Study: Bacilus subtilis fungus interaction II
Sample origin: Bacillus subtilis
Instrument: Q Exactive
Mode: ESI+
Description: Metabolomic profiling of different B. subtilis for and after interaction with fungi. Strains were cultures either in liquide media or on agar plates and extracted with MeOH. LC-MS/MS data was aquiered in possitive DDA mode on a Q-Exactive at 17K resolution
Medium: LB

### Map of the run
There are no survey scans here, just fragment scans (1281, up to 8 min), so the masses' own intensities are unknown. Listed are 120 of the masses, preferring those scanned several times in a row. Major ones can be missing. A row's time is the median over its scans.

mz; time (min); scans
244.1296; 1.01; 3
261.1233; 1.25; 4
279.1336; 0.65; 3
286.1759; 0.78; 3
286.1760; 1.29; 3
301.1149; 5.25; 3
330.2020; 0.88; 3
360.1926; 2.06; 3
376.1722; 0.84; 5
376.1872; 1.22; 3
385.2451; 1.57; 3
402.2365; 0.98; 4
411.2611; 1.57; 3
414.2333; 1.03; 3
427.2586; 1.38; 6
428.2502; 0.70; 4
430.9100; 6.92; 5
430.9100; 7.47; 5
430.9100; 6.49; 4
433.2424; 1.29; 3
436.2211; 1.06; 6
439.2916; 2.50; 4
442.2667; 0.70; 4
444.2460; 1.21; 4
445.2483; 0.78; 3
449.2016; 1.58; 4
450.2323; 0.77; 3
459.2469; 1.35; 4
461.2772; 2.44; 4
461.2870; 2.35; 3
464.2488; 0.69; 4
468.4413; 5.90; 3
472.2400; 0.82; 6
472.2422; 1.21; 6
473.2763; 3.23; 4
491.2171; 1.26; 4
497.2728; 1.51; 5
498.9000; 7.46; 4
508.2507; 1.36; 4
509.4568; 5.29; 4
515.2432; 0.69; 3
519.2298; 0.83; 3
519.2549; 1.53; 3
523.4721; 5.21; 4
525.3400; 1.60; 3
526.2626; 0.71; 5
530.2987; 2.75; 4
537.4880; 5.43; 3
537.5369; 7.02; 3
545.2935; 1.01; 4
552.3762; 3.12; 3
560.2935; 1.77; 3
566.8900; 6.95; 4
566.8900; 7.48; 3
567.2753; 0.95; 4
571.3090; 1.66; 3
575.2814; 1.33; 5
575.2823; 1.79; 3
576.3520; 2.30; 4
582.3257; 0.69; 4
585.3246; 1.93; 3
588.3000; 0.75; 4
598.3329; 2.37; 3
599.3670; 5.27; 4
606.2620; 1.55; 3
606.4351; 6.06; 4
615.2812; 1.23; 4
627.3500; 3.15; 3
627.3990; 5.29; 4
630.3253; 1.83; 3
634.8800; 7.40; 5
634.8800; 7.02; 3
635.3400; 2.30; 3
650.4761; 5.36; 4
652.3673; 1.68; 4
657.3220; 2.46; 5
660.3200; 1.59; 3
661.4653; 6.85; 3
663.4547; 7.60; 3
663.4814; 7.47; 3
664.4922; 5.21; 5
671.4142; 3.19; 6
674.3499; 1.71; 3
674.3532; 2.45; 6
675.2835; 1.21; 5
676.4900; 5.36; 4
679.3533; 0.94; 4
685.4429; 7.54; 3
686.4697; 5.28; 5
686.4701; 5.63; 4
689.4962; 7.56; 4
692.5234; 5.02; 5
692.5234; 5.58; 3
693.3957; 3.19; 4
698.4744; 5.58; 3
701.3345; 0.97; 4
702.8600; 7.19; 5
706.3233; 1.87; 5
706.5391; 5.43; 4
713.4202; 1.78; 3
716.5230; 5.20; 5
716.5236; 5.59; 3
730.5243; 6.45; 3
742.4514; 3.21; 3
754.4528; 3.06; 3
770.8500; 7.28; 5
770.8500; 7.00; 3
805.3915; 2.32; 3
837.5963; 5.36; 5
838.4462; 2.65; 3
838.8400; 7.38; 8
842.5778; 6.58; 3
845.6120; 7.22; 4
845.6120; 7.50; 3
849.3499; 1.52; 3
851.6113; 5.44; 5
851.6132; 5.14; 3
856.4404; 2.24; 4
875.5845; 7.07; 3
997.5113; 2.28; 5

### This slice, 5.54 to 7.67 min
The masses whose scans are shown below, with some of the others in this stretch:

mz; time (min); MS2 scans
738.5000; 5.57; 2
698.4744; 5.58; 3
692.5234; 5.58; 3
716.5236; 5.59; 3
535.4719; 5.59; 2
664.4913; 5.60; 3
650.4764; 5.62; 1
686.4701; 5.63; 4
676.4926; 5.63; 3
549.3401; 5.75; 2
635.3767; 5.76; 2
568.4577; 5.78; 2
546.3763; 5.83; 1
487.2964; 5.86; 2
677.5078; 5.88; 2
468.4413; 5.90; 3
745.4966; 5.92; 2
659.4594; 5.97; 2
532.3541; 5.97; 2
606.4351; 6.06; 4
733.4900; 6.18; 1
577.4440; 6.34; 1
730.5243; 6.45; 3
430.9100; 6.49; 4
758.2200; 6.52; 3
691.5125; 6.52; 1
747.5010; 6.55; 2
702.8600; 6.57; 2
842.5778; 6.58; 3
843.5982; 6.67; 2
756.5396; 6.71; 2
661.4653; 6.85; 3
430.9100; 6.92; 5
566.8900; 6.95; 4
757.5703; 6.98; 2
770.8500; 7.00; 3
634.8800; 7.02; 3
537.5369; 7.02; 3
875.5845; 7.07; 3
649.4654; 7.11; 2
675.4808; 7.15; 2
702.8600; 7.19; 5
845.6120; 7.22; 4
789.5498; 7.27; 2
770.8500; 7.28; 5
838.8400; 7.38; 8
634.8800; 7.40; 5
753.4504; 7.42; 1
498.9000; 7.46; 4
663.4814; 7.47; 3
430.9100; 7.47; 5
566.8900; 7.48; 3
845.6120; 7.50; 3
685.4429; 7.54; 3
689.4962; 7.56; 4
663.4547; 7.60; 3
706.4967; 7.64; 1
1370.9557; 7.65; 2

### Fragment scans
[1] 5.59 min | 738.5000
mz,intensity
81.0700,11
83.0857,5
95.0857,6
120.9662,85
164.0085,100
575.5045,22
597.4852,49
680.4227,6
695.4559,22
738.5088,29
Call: Small ions: 95.0857 C7H11+, 83.0857 C6H11+, 81.0700 C6H9+.

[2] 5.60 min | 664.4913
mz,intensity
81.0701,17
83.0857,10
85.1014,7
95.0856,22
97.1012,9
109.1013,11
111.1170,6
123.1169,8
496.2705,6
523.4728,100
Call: PE 30:0, C35H70NO8P, [M+H]+; phosphatidylethanolamine by its class-specific fragments.
Assigned peaks:
  m/z 523.4728 C33H63O4+ loss of C2H8NO4P
  m/z 123.1169 C9H15+
  m/z 111.1170 C8H15+
  m/z 109.1013 C8H13+
  m/z 97.1012 C7H13+
  m/z 95.0856 C7H11+
  m/z 85.1014 C6H13+
  m/z 83.0857 C6H11+
  m/z 81.0701 C6H9+

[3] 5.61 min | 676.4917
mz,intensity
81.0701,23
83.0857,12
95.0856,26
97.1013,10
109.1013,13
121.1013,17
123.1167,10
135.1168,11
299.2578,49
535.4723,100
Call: phosphatidylethanolamine; PE 31:1; C36H70NO8P; [M+H]+.
Assigned peaks:
  m/z 535.4723 C34H63O4+ loss of C2H8NO4P
  m/z 299.2578 C18H35O3+
  m/z 135.1168 C10H15+
  m/z 123.1167 C9H15+
  m/z 121.1013 C9H13+
  m/z 109.1013 C8H13+
  m/z 97.1013 C7H13+
  m/z 95.0856 C7H11+
  m/z 83.0857 C6H11+
  m/z 81.0701 C6H9+

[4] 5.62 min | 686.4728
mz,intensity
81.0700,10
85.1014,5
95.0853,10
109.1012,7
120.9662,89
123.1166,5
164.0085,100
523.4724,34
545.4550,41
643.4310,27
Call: Ion C35H70NNaO8P+, likely [M+Na]+ of C35H70NO8P; structure open. Class: Glycerophospholipids.
Assigned peaks:
  m/z 643.4310 C33H65NaO8P+ loss of C2H5N
  m/z 545.4550 C33H62NaO4+ loss of C2H8NO4P
  m/z 164.0085 C2H8NNaO4P+
  m/z 123.1166 C9H15+
  m/z 109.1012 C8H13+
  m/z 95.0853 C7H11+
  m/z 85.1014 C6H13+
  m/z 81.0700 C6H9+

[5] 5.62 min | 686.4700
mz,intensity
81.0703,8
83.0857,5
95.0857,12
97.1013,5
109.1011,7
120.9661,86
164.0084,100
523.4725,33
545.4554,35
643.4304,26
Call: Ion C35H70NNaO8P+, likely [M+Na]+ of C35H70NO8P; structure open. Class: Glycerophospholipids.
Assigned peaks:
  m/z 643.4304 C33H65NaO8P+ loss of C2H5N
  m/z 545.4554 C33H62NaO4+ loss of C2H8NO4P
  m/z 164.0084 C2H8NNaO4P+
  m/z 109.1011 C8H13+
  m/z 97.1013 C7H13+
  m/z 95.0857 C7H11+
  m/z 83.0857 C6H11+
  m/z 81.0703 C6H9+

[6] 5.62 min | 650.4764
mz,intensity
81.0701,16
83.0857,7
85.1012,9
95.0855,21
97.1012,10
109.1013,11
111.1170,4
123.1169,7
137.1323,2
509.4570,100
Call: Level 3: PE 29:0 | C34H68NO8P | [M+H]+. Sum composition; the individual chains are not resolved.
Assigned peaks:
  m/z 509.4570 C32H61O4+ loss of C2H8NO4P
  m/z 123.1169 C9H15+
  m/z 109.1013 C8H13+
  m/z 97.1012 C7H13+
  m/z 95.0855 C7H11+
  m/z 85.1012 C6H13+
  m/z 83.0857 C6H11+
  m/z 81.0701 C6H9+

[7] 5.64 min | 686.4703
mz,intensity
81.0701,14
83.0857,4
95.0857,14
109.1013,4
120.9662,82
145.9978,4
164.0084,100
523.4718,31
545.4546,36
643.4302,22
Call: Ion C35H70NNaO8P+, likely [M+Na]+ of C35H70NO8P; structure open. Class: Glycerophospholipids.
Assigned peaks:
  m/z 643.4302 C33H65NaO8P+ loss of C2H5N
  m/z 545.4546 C33H62NaO4+ loss of C2H8NO4P
  m/z 164.0084 C2H8NNaO4P+
  m/z 145.9978 C2H6NNaO3P+
  m/z 95.0857 C7H11+
  m/z 81.0701 C6H9+

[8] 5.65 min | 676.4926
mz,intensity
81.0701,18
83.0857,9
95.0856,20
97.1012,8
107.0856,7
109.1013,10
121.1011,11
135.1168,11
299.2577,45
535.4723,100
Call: Lipid: PE 31:1 (C36H70NO8P, [M+H]+). Only the total of carbons and double bonds is known.
Assigned peaks:
  m/z 535.4723 C34H63O4+ loss of C2H8NO4P
  m/z 299.2577 C18H35O3+
  m/z 135.1168 C10H15+
  m/z 121.1011 C9H13+
  m/z 109.1013 C8H13+
  m/z 107.0856 C8H11+
  m/z 97.1012 C7H13+
  m/z 95.0856 C7H11+
  m/z 83.0857 C6H11+
  m/z 81.0701 C6H9+

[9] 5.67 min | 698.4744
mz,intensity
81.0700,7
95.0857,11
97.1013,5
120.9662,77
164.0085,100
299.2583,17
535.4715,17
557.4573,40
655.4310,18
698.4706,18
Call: Elutes with scan 3, and together they fit one molecule, C36H70NO8P, as [M+H]+ there and [M+Na]+ here. So this ion is probably C36H70NNaO8P+.
Assigned peaks:
  m/z 698.4706 C36H70NNaO8P+ precursor
  m/z 655.4310 C34H65NaO8P+ loss of C2H5N
  m/z 299.2583 C18H35O3+
  m/z 164.0085 C2H8NNaO4P+
  m/z 97.1013 C7H13+
  m/z 95.0857 C7H11+
  m/z 81.0700 C6H9+

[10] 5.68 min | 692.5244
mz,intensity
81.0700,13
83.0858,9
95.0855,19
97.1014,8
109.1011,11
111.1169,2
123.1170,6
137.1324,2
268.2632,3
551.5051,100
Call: [M+H]+ of PE 32:0, C37H74NO8P (rule-based lipid annotation).
Assigned peaks:
  m/z 551.5051 C35H67O4+ loss of C2H8NO4P
  m/z 123.1170 C9H15+
  m/z 109.1011 C8H13+
  m/z 97.1014 C7H13+
  m/z 95.0855 C7H11+
  m/z 83.0858 C6H11+
  m/z 81.0700 C6H9+

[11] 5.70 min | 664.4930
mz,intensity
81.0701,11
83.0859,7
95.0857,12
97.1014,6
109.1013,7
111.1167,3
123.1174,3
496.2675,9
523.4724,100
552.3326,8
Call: PE 30:0, C35H70NO8P, [M+H]+; phosphatidylethanolamine by its class-specific fragments. Only the total of carbons and double bonds is known.
Assigned peaks:
  m/z 523.4724 C33H63O4+ loss of C2H8NO4P
  m/z 109.1013 C8H13+
  m/z 97.1014 C7H13+
  m/z 95.0857 C7H11+
  m/z 83.0859 C6H11+
  m/z 81.0701 C6H9+

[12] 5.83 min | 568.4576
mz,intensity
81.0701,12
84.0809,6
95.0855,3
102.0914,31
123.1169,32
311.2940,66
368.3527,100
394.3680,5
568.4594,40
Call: Composition C33H62NO6+; not identified further. Class: Fatty Acyls.
Assigned peaks:
  m/z 568.4594 C33H62NO6+ precursor
  m/z 394.3680 C25H48NO2+ loss of C8H14O4
  m/z 368.3527 C23H46NO2+
  m/z 311.2940 C20H39O2+
  m/z 123.1169 C9H15+
  m/z 102.0914 C5H12NO+
  m/z 84.0809 C5H10N+
  m/z 81.0701 C6H9+

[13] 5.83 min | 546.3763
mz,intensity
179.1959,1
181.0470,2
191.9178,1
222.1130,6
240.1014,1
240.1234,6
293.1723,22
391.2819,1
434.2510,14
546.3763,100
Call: Ion formula probably C30H53NNaO6+. Another ion of the same compound would help confirm this.
Assigned peaks:
  m/z 546.3763 C30H53NNaO6+ precursor
  m/z 434.2510 C22H37NNaO6+ loss of C8H16
  m/z 391.2819 C22H40NaO4+ loss of C8H13NO2
  m/z 293.1723 C15H26NaO4+
  m/z 240.1234 C12H18NO4+
  m/z 240.1014 C15H14NO2+
  m/z 222.1130 C12H16NO3+
  m/z 181.0470 C7H10NaO4+

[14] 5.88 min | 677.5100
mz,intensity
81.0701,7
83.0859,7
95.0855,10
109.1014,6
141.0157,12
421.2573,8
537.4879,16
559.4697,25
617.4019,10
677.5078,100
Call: Ion formula probably C37H70N2NaO7+.
Assigned peaks:
  m/z 677.5078 C37H70N2NaO7+ precursor
  m/z 421.2573 C22H38NaO6+
  m/z 141.0157 C4H6NaO4+
  m/z 109.1014 C8H13+
  m/z 95.0855 C7H11+
  m/z 83.0859 C6H11+
  m/z 81.0701 C6H9+

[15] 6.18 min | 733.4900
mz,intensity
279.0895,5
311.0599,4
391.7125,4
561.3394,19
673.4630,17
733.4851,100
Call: Ion formula probably C37H73NaO10P+. The selected precursor is its M+2 isotope peak.

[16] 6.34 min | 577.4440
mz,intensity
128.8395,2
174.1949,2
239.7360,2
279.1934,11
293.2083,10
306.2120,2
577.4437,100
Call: Ion formula probably C33H62NaO6+.
Assigned peaks:
  m/z 577.4437 C33H62NaO6+ precursor
  m/z 293.2083 C16H30NaO3+
  m/z 279.1934 C15H28NaO3+

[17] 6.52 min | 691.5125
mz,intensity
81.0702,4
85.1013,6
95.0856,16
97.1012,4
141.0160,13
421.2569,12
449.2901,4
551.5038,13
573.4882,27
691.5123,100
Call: Small ions: 97.1012 C7H13+, 95.0856 C7H11+, 85.1013 C6H13+, 81.0702 C6H9+.

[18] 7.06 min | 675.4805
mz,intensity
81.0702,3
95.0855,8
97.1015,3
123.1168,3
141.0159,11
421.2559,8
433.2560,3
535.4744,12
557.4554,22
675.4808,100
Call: Ion formula probably C38H68NaO8+.
Assigned peaks:
  m/z 675.4808 C38H68NaO8+ precursor
  m/z 535.4744 C34H63O4+ loss of C4H5NaO4
  m/z 433.2560 C23H38NaO6+
  m/z 421.2559 C22H38NaO6+
  m/z 141.0159 C4H6NaO4+
  m/z 123.1168 C9H15+
  m/z 97.1015 C7H13+
  m/z 95.0855 C7H11+
  m/z 81.0702 C6H9+

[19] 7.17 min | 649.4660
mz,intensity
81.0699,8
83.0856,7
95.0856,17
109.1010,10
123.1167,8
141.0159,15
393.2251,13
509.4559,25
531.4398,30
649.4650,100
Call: Ion formula probably C36H66NaO8+.
Assigned peaks:
  m/z 649.4650 C36H66NaO8+ precursor
  m/z 393.2251 C20H34NaO6+
  m/z 141.0159 C4H6NaO4+
  m/z 123.1167 C9H15+
  m/z 109.1010 C8H13+
  m/z 95.0856 C7H11+
  m/z 83.0856 C6H11+
  m/z 81.0699 C6H9+

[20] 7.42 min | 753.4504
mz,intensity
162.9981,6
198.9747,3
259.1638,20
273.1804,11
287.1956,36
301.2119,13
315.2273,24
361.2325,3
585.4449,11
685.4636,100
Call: Formula candidates: C37H66N2NaO12+ 0.09.

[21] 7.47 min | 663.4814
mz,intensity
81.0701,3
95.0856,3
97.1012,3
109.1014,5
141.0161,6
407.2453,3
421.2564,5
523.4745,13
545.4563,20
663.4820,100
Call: Ion formula probably C37H68NaO8+.
Assigned peaks:
  m/z 663.4820 C37H68NaO8+ precursor
  m/z 523.4745 C33H63O4+ loss of C4H5NaO4
  m/z 421.2564 C22H38NaO6+
  m/z 141.0161 C4H6NaO4+
  m/z 109.1014 C8H13+
  m/z 97.1012 C7H13+
  m/z 95.0856 C7H11+
  m/z 81.0701 C6H9+

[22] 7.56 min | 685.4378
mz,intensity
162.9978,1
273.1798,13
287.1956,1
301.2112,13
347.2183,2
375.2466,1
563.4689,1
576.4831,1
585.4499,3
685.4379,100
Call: Composition C42H63NaO4P+; not identified further. Another ion of the same compound would help confirm this.

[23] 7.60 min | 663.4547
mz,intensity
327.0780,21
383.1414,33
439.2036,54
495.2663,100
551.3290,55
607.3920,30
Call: Level 2: Tris(2,4-di-tert-butylphenyl)phosphate | C42H63O4P | [M+H]+ | CC(C)(C)c1cc(C(C)(C)C)ccc1OP(=O)(Oc1ccc(C(C)(C)C)cc1C(C)(C)C)Oc1ccc(C(C)(C)C)cc1C(C)(C)C. Compound class: Organic phosphoric acids and derivatives.
Assigned peaks:
  m/z 607.3920 C38H56O4P+ loss of C4H8
  m/z 551.3290 C34H48O4P+ loss of C8H16
  m/z 495.2663 C30H40O4P+ loss of C12H24
  m/z 439.2036 C26H32O4P+
  m/z 383.1414 C22H24O4P+

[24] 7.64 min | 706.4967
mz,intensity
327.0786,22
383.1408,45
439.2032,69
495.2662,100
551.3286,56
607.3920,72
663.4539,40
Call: Formula candidates: C44H69NO4P+ 0.19.

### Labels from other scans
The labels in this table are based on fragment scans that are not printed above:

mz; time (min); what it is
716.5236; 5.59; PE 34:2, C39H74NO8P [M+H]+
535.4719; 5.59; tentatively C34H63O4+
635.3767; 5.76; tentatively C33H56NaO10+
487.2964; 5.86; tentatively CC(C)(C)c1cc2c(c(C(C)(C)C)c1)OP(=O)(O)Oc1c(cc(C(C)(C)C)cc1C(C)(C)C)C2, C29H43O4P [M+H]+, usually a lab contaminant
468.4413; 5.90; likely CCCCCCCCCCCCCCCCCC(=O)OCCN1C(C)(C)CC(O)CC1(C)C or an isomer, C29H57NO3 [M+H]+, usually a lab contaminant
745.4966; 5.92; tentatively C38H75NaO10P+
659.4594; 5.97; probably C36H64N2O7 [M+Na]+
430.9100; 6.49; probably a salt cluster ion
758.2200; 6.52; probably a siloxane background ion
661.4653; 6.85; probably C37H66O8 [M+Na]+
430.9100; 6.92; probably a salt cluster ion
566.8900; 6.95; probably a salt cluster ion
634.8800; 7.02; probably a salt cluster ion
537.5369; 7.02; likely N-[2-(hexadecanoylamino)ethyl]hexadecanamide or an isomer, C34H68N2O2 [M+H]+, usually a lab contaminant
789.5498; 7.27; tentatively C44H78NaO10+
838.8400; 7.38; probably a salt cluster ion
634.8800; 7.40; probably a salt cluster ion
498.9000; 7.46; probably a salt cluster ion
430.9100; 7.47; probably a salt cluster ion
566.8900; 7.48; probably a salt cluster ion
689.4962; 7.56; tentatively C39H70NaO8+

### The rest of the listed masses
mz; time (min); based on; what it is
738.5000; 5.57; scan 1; unknown
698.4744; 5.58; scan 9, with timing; probably [M+Na]+ of the molecule that gives 676.4926 (PE 31:1)
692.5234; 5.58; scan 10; PE 32:0, C37H74NO8P [M+H]+
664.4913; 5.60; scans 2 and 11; PE 30:0, C35H70NO8P [M+H]+
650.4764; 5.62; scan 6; PE 29:0, C34H68NO8P [M+H]+
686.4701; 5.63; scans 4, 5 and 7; probably C35H70NO8P [M+Na]+
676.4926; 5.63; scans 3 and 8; PE 31:1, C36H70NO8P [M+H]+
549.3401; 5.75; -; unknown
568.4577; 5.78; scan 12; C33H62NO6+
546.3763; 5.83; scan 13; tentatively C30H53NNaO6+
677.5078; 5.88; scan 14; tentatively C37H70N2NaO7+
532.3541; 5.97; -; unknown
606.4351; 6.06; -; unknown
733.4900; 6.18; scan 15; perhaps an isotope peak of C37H73NaO10P+
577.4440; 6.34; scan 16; tentatively C33H62NaO6+
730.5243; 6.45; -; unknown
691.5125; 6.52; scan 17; unknown
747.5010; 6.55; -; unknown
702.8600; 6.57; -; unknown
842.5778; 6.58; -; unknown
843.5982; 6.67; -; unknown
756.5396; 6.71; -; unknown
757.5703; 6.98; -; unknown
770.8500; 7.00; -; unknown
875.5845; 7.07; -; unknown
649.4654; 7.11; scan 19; tentatively C36H66NaO8+
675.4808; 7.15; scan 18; tentatively C38H68NaO8+
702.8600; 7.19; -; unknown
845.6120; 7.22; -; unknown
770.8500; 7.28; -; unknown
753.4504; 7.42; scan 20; unknown
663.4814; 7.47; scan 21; tentatively C37H68NaO8+
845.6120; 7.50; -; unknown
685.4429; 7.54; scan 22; probably C42H63NaO4P+
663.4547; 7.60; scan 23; putatively Tris(2,4-di-tert-butylphenyl)phosphate, C42H63O4P [M+H]+, usually a lab contaminant
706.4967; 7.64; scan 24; unknown
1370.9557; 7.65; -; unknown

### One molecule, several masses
- At 5.63 min, 2 masses probably come from one molecule, PE 31:1 (C36H70NO8P): 676.4926 [M+H]+ and 698.4744 [M+Na]+.